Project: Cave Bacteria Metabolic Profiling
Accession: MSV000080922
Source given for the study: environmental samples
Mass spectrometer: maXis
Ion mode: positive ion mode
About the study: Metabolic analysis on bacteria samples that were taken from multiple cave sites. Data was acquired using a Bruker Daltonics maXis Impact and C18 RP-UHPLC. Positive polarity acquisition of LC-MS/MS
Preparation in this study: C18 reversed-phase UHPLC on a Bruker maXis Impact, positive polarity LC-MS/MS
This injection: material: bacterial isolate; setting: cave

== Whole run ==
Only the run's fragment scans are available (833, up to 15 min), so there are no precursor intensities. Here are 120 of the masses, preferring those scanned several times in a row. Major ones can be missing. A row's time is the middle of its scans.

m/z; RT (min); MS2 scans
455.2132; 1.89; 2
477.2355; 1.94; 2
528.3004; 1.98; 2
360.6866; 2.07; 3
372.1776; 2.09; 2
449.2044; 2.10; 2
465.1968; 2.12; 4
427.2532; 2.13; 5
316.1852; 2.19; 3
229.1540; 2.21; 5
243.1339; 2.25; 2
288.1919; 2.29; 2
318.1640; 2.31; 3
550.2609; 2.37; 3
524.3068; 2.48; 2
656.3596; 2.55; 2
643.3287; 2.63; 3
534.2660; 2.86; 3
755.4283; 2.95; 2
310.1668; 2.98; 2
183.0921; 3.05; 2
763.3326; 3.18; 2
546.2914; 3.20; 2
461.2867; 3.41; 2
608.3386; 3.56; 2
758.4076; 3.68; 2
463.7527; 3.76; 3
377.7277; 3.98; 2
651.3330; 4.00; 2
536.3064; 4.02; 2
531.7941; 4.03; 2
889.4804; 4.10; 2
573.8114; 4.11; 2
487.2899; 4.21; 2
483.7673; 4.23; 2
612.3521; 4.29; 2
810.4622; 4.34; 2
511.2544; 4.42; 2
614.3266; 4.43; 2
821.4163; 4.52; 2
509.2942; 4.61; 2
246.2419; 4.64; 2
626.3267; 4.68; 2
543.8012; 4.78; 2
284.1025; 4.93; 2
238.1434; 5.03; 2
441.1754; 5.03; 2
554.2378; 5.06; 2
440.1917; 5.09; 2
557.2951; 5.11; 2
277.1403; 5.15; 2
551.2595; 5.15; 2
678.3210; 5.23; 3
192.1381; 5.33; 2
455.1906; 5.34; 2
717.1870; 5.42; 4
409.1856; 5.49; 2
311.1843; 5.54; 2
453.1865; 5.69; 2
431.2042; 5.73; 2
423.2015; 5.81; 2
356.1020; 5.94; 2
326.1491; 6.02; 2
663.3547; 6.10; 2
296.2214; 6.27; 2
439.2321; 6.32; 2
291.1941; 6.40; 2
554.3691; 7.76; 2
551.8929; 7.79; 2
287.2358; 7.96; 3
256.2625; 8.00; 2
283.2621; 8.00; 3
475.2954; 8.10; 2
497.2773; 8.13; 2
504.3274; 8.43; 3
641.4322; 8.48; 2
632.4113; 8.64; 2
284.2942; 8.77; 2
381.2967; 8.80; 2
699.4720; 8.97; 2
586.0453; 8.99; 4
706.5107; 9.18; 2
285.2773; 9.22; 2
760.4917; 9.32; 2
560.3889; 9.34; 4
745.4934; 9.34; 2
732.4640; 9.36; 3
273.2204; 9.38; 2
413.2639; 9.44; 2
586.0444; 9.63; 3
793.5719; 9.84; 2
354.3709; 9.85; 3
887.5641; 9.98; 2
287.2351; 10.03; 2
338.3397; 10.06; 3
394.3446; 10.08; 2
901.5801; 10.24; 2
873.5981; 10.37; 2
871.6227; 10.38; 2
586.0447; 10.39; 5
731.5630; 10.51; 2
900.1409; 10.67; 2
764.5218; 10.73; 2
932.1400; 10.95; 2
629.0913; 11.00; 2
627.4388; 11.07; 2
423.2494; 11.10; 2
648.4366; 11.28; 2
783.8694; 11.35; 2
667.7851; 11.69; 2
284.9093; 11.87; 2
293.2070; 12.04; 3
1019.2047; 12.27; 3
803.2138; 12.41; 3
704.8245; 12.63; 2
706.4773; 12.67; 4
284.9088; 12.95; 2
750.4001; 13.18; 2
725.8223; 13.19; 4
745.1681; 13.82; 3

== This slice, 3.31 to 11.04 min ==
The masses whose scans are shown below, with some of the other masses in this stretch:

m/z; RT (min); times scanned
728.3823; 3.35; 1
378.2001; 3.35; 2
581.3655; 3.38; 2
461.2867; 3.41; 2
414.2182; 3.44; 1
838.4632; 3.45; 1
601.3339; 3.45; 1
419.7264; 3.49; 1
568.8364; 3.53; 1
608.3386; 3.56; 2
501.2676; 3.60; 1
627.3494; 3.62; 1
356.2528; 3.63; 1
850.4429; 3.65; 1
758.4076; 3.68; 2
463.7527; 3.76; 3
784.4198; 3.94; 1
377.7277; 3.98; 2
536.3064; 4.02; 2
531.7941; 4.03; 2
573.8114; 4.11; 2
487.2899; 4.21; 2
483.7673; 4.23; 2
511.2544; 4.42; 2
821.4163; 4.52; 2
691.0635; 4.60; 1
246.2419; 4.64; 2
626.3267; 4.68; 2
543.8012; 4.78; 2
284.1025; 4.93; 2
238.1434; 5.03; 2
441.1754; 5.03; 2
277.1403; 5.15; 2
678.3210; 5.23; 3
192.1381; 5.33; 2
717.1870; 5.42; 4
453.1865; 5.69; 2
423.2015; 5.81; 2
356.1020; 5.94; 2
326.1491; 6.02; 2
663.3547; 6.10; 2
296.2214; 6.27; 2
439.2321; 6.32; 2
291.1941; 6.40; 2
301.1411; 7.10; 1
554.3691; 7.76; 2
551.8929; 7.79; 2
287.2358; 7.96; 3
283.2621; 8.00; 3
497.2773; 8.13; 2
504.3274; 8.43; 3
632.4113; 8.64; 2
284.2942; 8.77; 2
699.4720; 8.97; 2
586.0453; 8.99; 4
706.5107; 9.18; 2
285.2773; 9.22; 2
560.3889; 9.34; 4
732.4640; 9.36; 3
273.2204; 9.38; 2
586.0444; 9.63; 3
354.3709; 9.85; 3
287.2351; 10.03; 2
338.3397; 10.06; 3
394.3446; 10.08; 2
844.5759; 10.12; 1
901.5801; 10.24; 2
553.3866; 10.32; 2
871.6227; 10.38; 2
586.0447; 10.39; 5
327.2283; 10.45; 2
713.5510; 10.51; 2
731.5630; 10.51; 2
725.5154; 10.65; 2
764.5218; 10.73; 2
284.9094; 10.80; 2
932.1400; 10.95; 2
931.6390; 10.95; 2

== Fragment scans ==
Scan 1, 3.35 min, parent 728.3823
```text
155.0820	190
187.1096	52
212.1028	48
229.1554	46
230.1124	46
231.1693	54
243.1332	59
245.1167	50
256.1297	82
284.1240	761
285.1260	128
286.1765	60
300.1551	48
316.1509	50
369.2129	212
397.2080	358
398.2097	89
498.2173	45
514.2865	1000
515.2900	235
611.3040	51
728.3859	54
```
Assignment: Tentative composition C32H54N7O12+.
Peak assignments:
  155.0820 C7H11N2O2+
  187.1096 C8H15N2O3+
  212.1028 C9H14N3O3+
  229.1554 C11H21N2O3+
  231.1693 C11H23N2O3+
  728.3859 precursor

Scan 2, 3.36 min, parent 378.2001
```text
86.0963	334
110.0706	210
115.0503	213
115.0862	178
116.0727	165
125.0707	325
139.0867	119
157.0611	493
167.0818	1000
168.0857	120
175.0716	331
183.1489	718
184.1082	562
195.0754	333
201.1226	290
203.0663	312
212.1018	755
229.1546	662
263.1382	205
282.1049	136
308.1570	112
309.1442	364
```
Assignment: Reads as magnesium adduct ion (MgC18H30N2O5+).

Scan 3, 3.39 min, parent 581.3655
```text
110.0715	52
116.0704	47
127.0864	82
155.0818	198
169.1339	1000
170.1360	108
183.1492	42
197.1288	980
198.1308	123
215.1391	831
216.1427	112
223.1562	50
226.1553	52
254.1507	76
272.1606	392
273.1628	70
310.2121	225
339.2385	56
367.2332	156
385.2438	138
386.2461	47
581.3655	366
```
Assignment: [M+H]+ of C28H48N6O7; a weak lead is CC(C)CC(NC(=O)C(NC(=O)C1CCCN1)C(C)C)C(=O)NCC(=O)N1CCCC1C(=O)NC(C(=O)O)C(C)C or something close to it.
Chance of each structure for C28H48N6O7 [M+H]+:
  CC(C)CC(NC(=O)C(NC(=O)C1CCCN1)C(C)C)C(=O)NCC(=O)N1CCCC1C(=O)NC(C(=O)O)C(C)C, p=0.20
  not listed, p=0.80
Peak assignments:
  110.0715 C5H8N3+
  116.0704 C5H10NO2+
  127.0864 C6H11N2O+
  155.0818 C7H11N2O2+
  169.1339 C9H17N2O+
  183.1492 C10H19N2O+
  197.1288 C10H17N2O2+
  215.1391 C10H19N2O3+
  226.1553 C11H20N3O2+
  254.1507 C12H20N3O3+
  272.1606 C12H22N3O4+
  581.3655 precursor

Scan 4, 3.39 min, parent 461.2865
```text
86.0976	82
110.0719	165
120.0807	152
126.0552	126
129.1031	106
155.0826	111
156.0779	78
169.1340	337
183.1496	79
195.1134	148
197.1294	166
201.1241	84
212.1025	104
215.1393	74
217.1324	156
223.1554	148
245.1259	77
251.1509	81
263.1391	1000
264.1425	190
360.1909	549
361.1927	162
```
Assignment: Ranked ion formulas (unconfirmed): C22H41N2O8+, score 0.12. Low-mass fragments fit 86.0976 C5H12N+.

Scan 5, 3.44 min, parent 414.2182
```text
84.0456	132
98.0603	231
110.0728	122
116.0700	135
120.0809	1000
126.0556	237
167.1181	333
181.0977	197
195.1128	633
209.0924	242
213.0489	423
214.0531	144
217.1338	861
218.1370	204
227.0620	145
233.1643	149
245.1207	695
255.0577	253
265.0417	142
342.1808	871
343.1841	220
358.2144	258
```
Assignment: Low-mass fragments fit 116.0700 C5H10NO2+, 84.0456 C4H6NO+.

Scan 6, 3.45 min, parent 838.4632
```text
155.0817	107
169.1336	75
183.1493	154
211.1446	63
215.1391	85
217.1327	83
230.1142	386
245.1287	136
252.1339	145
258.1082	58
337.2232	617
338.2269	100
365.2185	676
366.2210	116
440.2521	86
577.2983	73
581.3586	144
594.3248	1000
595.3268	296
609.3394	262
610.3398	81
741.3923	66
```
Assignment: C38H64N9O12+; most likely C38H63N9O12 as [M+H]+. No structure assigned. A better scan would help confirm this.
Chance of each structure for C38H63N9O12 [M+H]+:
  CC(C)CC(NC(=O)C(NC(=O)C1CCCN1C(=O)C(CCC(=O)O)NC(=O)C(N)CCC(N)=O)C(C)C)C(=O)NCC(=O)N1CCCC1C(=O)NC(C(=O)O)C(C)C, p=0.10
  not listed, p=0.90
Peak assignments:
  155.0817 C7H11N2O2+
  169.1336 C9H17N2O+
  183.1493 C10H19N2O+
  211.1446 C11H19N2O2+
  215.1391 C10H19N2O3+
  217.1327 C13H17N2O+
  741.3923 C36H53N8O9+

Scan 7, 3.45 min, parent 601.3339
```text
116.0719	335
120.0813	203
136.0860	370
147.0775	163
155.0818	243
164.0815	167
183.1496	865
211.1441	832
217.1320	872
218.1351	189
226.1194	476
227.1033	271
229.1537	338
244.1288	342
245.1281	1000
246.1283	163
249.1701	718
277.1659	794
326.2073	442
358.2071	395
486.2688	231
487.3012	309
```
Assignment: C30H45N6O7+; most likely C30H44N6O7 as [M+H]+. No structure assigned. A better scan would help confirm this.
Peak assignments:
  116.0719 C5H10NO2+
  120.0813 C8H10N+
  136.0860 C7H10N3+
  147.0775 C5H11N2O3+
  155.0818 C7H11N2O2+
  164.0815 C8H10N3O+
  183.1496 C10H19N2O+
  211.1441 C11H19N2O2+
  226.1194 C10H16N3O3+
  229.1537 C11H21N2O3+
  244.1288 C10H18N3O4+
  245.1281 C14H17N2O2+
  246.1283 C18H16N+
  358.2071 C15H28N5O5+
  486.2688 C25H36N5O5+

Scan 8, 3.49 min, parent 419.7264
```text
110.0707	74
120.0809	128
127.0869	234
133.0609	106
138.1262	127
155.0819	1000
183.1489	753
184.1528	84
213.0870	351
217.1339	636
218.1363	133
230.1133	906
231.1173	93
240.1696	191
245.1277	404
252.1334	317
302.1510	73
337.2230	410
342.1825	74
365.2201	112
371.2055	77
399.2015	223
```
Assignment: No annotation.

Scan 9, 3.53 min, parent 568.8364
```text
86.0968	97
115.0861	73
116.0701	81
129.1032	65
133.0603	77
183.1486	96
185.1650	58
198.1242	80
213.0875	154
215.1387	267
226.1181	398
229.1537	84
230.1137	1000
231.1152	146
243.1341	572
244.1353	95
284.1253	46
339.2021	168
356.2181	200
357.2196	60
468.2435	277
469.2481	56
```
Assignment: Low-mass fragments fit 116.0701 C5H10NO2+, 115.0861 C5H11N2O+, 86.0968 C5H12N+.

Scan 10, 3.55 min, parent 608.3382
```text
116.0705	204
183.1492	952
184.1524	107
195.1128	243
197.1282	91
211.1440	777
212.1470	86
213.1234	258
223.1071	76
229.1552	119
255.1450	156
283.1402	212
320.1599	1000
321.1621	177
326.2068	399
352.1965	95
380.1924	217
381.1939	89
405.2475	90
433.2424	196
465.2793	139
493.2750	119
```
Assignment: C28H46N7O8+; most likely C28H45N7O8 as [M+H]+. No structure assigned.
Peak assignments:
  116.0705 C5H10NO2+
  183.1492 C10H19N2O+
  195.1128 C10H15N2O2+
  197.1282 C10H17N2O2+
  211.1440 C11H19N2O2+
  213.1234 C10H17N2O3+
  223.1071 C11H15N2O3+
  229.1552 C11H21N2O3+
  465.2793 C22H37N6O5+

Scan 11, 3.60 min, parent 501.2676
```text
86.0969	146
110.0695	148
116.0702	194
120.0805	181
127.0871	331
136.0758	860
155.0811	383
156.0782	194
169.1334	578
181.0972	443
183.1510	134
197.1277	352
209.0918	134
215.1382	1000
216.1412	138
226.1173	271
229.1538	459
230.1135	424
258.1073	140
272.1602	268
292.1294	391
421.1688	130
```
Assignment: Low-mass fragments fit 116.0702 C5H10NO2+, 86.0969 C5H12N+.

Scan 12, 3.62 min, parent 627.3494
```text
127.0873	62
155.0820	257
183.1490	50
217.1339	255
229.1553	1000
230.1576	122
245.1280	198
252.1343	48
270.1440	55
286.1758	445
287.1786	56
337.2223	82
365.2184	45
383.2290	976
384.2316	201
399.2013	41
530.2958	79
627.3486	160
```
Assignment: Likely Isoleucine, L-prolyl-phenylalanyl-prolylglycyl-prolyl-, CCC(C)C(NC(=O)C1CCCN1C(=O)CNC(=O)C1CCCN1C(=O)C(Cc1ccccc1)NC(=O)C1CCCN1)C(=O)O or a close isomer (C32H46N6O7, [M+H]+).
Peak assignments:
  127.0873 C6H11N2O+
  155.0820 C7H11N2O2+
  183.1490 C10H19N2O+
  217.1339 C13H17N2O+
  229.1553 C11H21N2O3+
  245.1280 C14H17N2O2+
  252.1343 C12H18N3O3+
  286.1758 C13H24N3O4+
  530.2958 C27H40N5O6+ (C5H7NO lost)
  627.3486 precursor

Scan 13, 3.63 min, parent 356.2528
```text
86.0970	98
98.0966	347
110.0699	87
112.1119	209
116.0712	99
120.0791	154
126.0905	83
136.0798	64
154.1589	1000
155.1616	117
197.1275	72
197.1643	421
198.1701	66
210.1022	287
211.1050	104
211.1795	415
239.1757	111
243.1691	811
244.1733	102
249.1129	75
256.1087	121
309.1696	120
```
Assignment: Tentative composition C18H34N3O4+. A better scan would help confirm this.
Peak assignments:
  86.0970 C5H12N+
  98.0966 C6H12N+
  110.0699 C5H8N3+
  112.1119 C7H14N+
  116.0712 C5H10NO2+
  120.0791 C8H10N+
  126.0905 C7H12NO+
  154.1589 C10H20N+
  197.1275 C10H17N2O2+
  197.1643 C11H21N2O+
  211.1795 C12H23N2O+
  239.1757 C13H23N2O2+
  243.1691 C12H23N2O3+

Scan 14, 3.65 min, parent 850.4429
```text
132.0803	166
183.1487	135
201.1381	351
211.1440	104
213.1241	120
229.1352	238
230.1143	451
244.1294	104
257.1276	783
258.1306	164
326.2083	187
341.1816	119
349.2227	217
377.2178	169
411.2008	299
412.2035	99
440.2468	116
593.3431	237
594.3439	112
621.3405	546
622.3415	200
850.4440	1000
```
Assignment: Not annotated.

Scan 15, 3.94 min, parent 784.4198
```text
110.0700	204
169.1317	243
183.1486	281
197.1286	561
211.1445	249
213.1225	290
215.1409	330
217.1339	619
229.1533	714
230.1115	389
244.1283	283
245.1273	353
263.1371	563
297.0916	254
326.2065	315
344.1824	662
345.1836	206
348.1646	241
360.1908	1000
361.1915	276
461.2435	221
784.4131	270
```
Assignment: C39H58N7O10+; most likely C39H57N7O10 as [M+H]+. No structure assigned. A better scan would help confirm this.
Peak assignments:
  110.0700 C5H8N3+
  183.1486 C10H19N2O+
  197.1286 C10H17N2O2+
  211.1445 C11H19N2O2+
  213.1225 C10H17N2O3+
  217.1339 C13H17N2O+
  229.1533 C11H21N2O3+

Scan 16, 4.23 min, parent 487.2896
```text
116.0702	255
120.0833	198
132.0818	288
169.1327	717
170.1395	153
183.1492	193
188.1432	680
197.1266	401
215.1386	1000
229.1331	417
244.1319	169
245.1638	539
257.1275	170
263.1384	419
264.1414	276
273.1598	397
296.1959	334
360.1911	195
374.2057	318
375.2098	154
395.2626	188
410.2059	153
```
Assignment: C26H39N4O5+; most likely C26H38N4O5 as [M+H]+. No structure assigned. A better scan would help confirm this.
Peak assignments:
  116.0702 C5H10NO2+
  132.0818 C9H10N+
  169.1327 C9H17N2O+
  183.1492 C10H19N2O+
  188.1432 C13H18N+
  215.1386 C10H19N2O3+
  229.1331 C14H17N2O+
  263.1384 C14H19N2O3+
  264.1414 C18H18NO+
  273.1598 C16H21N2O2+
  296.1959 C15H26N3O3+
  360.1911 C19H26N3O4+
  374.2057 C20H28N3O4+
  395.2626 C20H35N4O4+ (C6H4O lost)
  410.2059 C23H28N3O4+

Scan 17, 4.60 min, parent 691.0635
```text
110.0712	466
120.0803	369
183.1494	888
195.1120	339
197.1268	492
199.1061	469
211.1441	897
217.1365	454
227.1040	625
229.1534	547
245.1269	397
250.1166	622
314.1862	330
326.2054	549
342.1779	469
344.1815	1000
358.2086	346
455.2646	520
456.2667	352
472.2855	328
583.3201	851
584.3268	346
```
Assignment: Unknown.

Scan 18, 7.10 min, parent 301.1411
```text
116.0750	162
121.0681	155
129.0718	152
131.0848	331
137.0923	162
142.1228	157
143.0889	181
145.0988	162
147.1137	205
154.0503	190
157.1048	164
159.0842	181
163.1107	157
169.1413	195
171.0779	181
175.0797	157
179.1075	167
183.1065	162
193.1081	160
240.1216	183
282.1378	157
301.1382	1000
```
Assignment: Tentative composition C16H22NaO4+. Possibly formed in the source. Some main peaks are unassigned, so the spectrum may be mixed.

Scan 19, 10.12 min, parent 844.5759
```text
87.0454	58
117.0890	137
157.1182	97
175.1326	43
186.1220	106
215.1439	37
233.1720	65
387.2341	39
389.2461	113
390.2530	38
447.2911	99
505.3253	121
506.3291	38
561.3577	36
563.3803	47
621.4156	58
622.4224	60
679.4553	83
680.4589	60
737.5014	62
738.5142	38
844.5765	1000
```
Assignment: Low-mass fragments fit 87.0454 C4H7O2+.

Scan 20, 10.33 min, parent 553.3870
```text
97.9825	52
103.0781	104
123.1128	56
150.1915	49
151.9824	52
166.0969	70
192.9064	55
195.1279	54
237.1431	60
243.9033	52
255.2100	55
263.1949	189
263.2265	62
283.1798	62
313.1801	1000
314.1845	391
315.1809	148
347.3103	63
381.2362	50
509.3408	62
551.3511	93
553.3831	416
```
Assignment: [M+Na]+ of C33H54O5; a weak lead is vitamin e succinate, Cc1c(C)c2c(c(C)c1OC(=O)CCC(=O)O)CCC(C)(CCCC(C)CCCC(C)CCCC(C)C)O2 or something close to it. A better scan would help confirm this.
Peak assignments:
  381.2362 C23H34NaO3+
  553.3831 precursor

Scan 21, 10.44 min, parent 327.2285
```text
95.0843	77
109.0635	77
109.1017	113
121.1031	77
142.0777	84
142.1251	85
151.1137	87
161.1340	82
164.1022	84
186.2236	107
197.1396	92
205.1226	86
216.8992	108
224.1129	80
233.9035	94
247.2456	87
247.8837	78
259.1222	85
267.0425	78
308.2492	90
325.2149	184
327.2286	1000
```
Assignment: Tentative composition C20H32NaO2+. This ion alone may not settle the call.

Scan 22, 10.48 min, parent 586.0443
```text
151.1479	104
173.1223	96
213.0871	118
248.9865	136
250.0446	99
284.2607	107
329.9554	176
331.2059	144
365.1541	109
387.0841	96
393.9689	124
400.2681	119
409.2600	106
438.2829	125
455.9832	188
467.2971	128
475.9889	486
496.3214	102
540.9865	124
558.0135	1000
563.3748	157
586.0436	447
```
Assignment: Mass differences fit C2H4 to 558.0135, C2H7N to 540.9865.

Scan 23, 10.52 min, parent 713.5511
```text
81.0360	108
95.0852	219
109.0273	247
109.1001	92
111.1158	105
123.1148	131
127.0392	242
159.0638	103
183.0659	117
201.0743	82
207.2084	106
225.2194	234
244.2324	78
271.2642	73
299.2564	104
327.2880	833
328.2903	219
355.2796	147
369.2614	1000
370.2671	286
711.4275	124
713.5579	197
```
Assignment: Tentative composition C41H77O9+. This ion alone may not settle the call.
Peak assignments:
  95.0852 C7H11+
  109.0273 C6H5O2+
  109.1001 C8H13+
  111.1158 C8H15+
  127.0392 C6H7O3+
  159.0638 C7H11O4+
  183.0659 C9H11O4+
  201.0743 C9H13O5+
  207.2084 C15H27+
  225.2194 C15H29O+
  271.2642 C17H35O2+
  299.2564 C18H35O3+
  327.2880 C20H39O3+
  713.5579 precursor

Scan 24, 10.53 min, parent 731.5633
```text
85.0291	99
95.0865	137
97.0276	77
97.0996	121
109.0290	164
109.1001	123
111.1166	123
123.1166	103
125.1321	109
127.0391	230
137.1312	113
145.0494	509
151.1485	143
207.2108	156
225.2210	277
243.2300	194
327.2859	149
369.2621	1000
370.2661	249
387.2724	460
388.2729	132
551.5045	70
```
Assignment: Tentative composition C41H79O10+.
Peak assignments:
  85.0291 C4H5O2+
  95.0865 C7H11+
  97.0276 C5H5O2+
  97.0996 C7H13+
  109.0290 C6H5O2+
  109.1001 C8H13+
  111.1166 C8H15+
  123.1166 C9H15+
  125.1321 C9H17+
  127.0391 C6H7O3+
  137.1312 C10H17+
  145.0494 C6H9O4+
  151.1485 C11H19+
  207.2108 C15H27+
  225.2210 C15H29O+
  243.2300 C15H31O2+
  327.2859 C20H39O3+
  551.5045 C35H67O4+

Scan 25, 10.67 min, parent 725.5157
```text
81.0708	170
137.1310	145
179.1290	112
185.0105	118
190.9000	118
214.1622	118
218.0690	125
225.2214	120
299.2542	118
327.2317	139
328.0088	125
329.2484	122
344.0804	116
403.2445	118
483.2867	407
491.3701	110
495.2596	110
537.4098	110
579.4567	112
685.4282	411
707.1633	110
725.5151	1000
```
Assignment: Mass differences fit C6H10O4 to 579.4567. Low-mass fragments fit 81.0708 C6H9+.

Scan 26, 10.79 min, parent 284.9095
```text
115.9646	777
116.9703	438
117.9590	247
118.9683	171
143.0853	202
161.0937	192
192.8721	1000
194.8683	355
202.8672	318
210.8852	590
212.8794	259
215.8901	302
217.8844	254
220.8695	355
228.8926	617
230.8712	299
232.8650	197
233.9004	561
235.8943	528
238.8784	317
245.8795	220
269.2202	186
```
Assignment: Likely inorganic or metal-containing ion.

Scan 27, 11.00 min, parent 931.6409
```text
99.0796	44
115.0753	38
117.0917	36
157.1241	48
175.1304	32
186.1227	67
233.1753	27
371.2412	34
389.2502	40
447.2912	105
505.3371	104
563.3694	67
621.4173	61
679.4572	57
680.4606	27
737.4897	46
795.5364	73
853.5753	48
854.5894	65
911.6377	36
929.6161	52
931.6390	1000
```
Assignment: Mass differences fit HF to 911.6377. Low-mass fragments fit 157.1241 C9H17O2+.

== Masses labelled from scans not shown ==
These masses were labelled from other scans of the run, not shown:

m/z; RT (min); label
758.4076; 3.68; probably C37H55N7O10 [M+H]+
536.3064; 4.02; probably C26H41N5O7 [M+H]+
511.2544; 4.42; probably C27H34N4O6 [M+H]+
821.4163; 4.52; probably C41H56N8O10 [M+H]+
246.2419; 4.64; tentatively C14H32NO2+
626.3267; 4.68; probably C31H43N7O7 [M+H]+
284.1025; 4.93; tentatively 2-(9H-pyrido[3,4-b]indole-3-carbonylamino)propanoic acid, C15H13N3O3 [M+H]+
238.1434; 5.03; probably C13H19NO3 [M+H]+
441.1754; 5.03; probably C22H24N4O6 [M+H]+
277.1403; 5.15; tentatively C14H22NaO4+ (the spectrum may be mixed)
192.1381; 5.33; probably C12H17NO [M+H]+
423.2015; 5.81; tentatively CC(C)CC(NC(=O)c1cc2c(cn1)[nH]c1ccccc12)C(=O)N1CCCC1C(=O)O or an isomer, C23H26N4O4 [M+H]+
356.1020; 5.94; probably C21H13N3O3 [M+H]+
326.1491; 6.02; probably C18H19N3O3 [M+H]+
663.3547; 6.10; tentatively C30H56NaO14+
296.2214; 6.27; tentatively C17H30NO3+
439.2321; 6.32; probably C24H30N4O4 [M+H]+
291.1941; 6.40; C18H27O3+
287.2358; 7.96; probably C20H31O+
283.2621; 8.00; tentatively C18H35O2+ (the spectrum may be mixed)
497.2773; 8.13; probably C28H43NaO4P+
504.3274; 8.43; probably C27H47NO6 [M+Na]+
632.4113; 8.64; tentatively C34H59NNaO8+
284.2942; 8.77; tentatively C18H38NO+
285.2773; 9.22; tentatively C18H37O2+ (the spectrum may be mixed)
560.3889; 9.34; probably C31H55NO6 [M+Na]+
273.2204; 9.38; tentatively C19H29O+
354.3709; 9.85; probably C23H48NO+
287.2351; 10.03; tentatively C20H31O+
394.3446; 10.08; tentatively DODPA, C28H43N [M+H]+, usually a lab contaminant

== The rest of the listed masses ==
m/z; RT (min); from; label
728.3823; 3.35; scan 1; tentatively C32H54N7O12+
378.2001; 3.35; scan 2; probably a magnesium adduct ion
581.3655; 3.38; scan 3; tentatively CC(C)CC(NC(=O)C(NC(=O)C1CCCN1)C(C)C)C(=O)NCC(=O)N1CCCC1C(=O)NC(C(=O)O)C(C)C or an isomer, C28H48N6O7 [M+H]+
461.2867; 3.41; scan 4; unassigned
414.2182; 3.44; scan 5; unassigned
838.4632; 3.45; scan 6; probably C38H63N9O12 [M+H]+
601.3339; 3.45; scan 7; probably C30H44N6O7 [M+H]+
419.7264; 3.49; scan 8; unassigned
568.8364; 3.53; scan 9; unassigned
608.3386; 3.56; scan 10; probably C28H45N7O8 [M+H]+
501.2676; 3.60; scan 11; unassigned
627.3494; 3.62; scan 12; likely Isoleucine, L-prolyl-phenylalanyl-prolylglycyl-prolyl- or an isomer, C32H46N6O7 [M+H]+
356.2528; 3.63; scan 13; tentatively C18H34N3O4+
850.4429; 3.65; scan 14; unassigned
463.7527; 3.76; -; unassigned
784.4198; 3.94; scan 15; probably C39H57N7O10 [M+H]+
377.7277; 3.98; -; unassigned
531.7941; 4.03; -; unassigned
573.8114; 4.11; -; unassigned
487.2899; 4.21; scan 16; probably C26H38N4O5 [M+H]+
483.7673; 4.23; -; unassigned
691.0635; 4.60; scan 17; unassigned
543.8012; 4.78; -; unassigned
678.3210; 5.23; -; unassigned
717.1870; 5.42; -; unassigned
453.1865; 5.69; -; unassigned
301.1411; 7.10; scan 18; tentatively C16H22NaO4+ (the spectrum may be mixed)
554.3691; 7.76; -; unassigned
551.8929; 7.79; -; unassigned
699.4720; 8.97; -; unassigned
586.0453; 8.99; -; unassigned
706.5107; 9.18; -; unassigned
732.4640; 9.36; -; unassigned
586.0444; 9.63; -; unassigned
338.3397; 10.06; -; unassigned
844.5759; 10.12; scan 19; unassigned
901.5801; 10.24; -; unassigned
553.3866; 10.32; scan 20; tentatively vitamin e succinate or an isomer, C33H54O5 [M+Na]+
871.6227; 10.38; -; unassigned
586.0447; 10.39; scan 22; unassigned
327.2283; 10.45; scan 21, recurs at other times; tentatively C20H32NaO2+ (perhaps background, or a peak's tail)
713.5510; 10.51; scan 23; tentatively C41H77O9+
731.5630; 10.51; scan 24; tentatively C41H79O10+
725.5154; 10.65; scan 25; unassigned
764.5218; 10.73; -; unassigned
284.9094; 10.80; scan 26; probably an inorganic or metal-containing ion
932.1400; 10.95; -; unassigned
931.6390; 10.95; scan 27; unassigned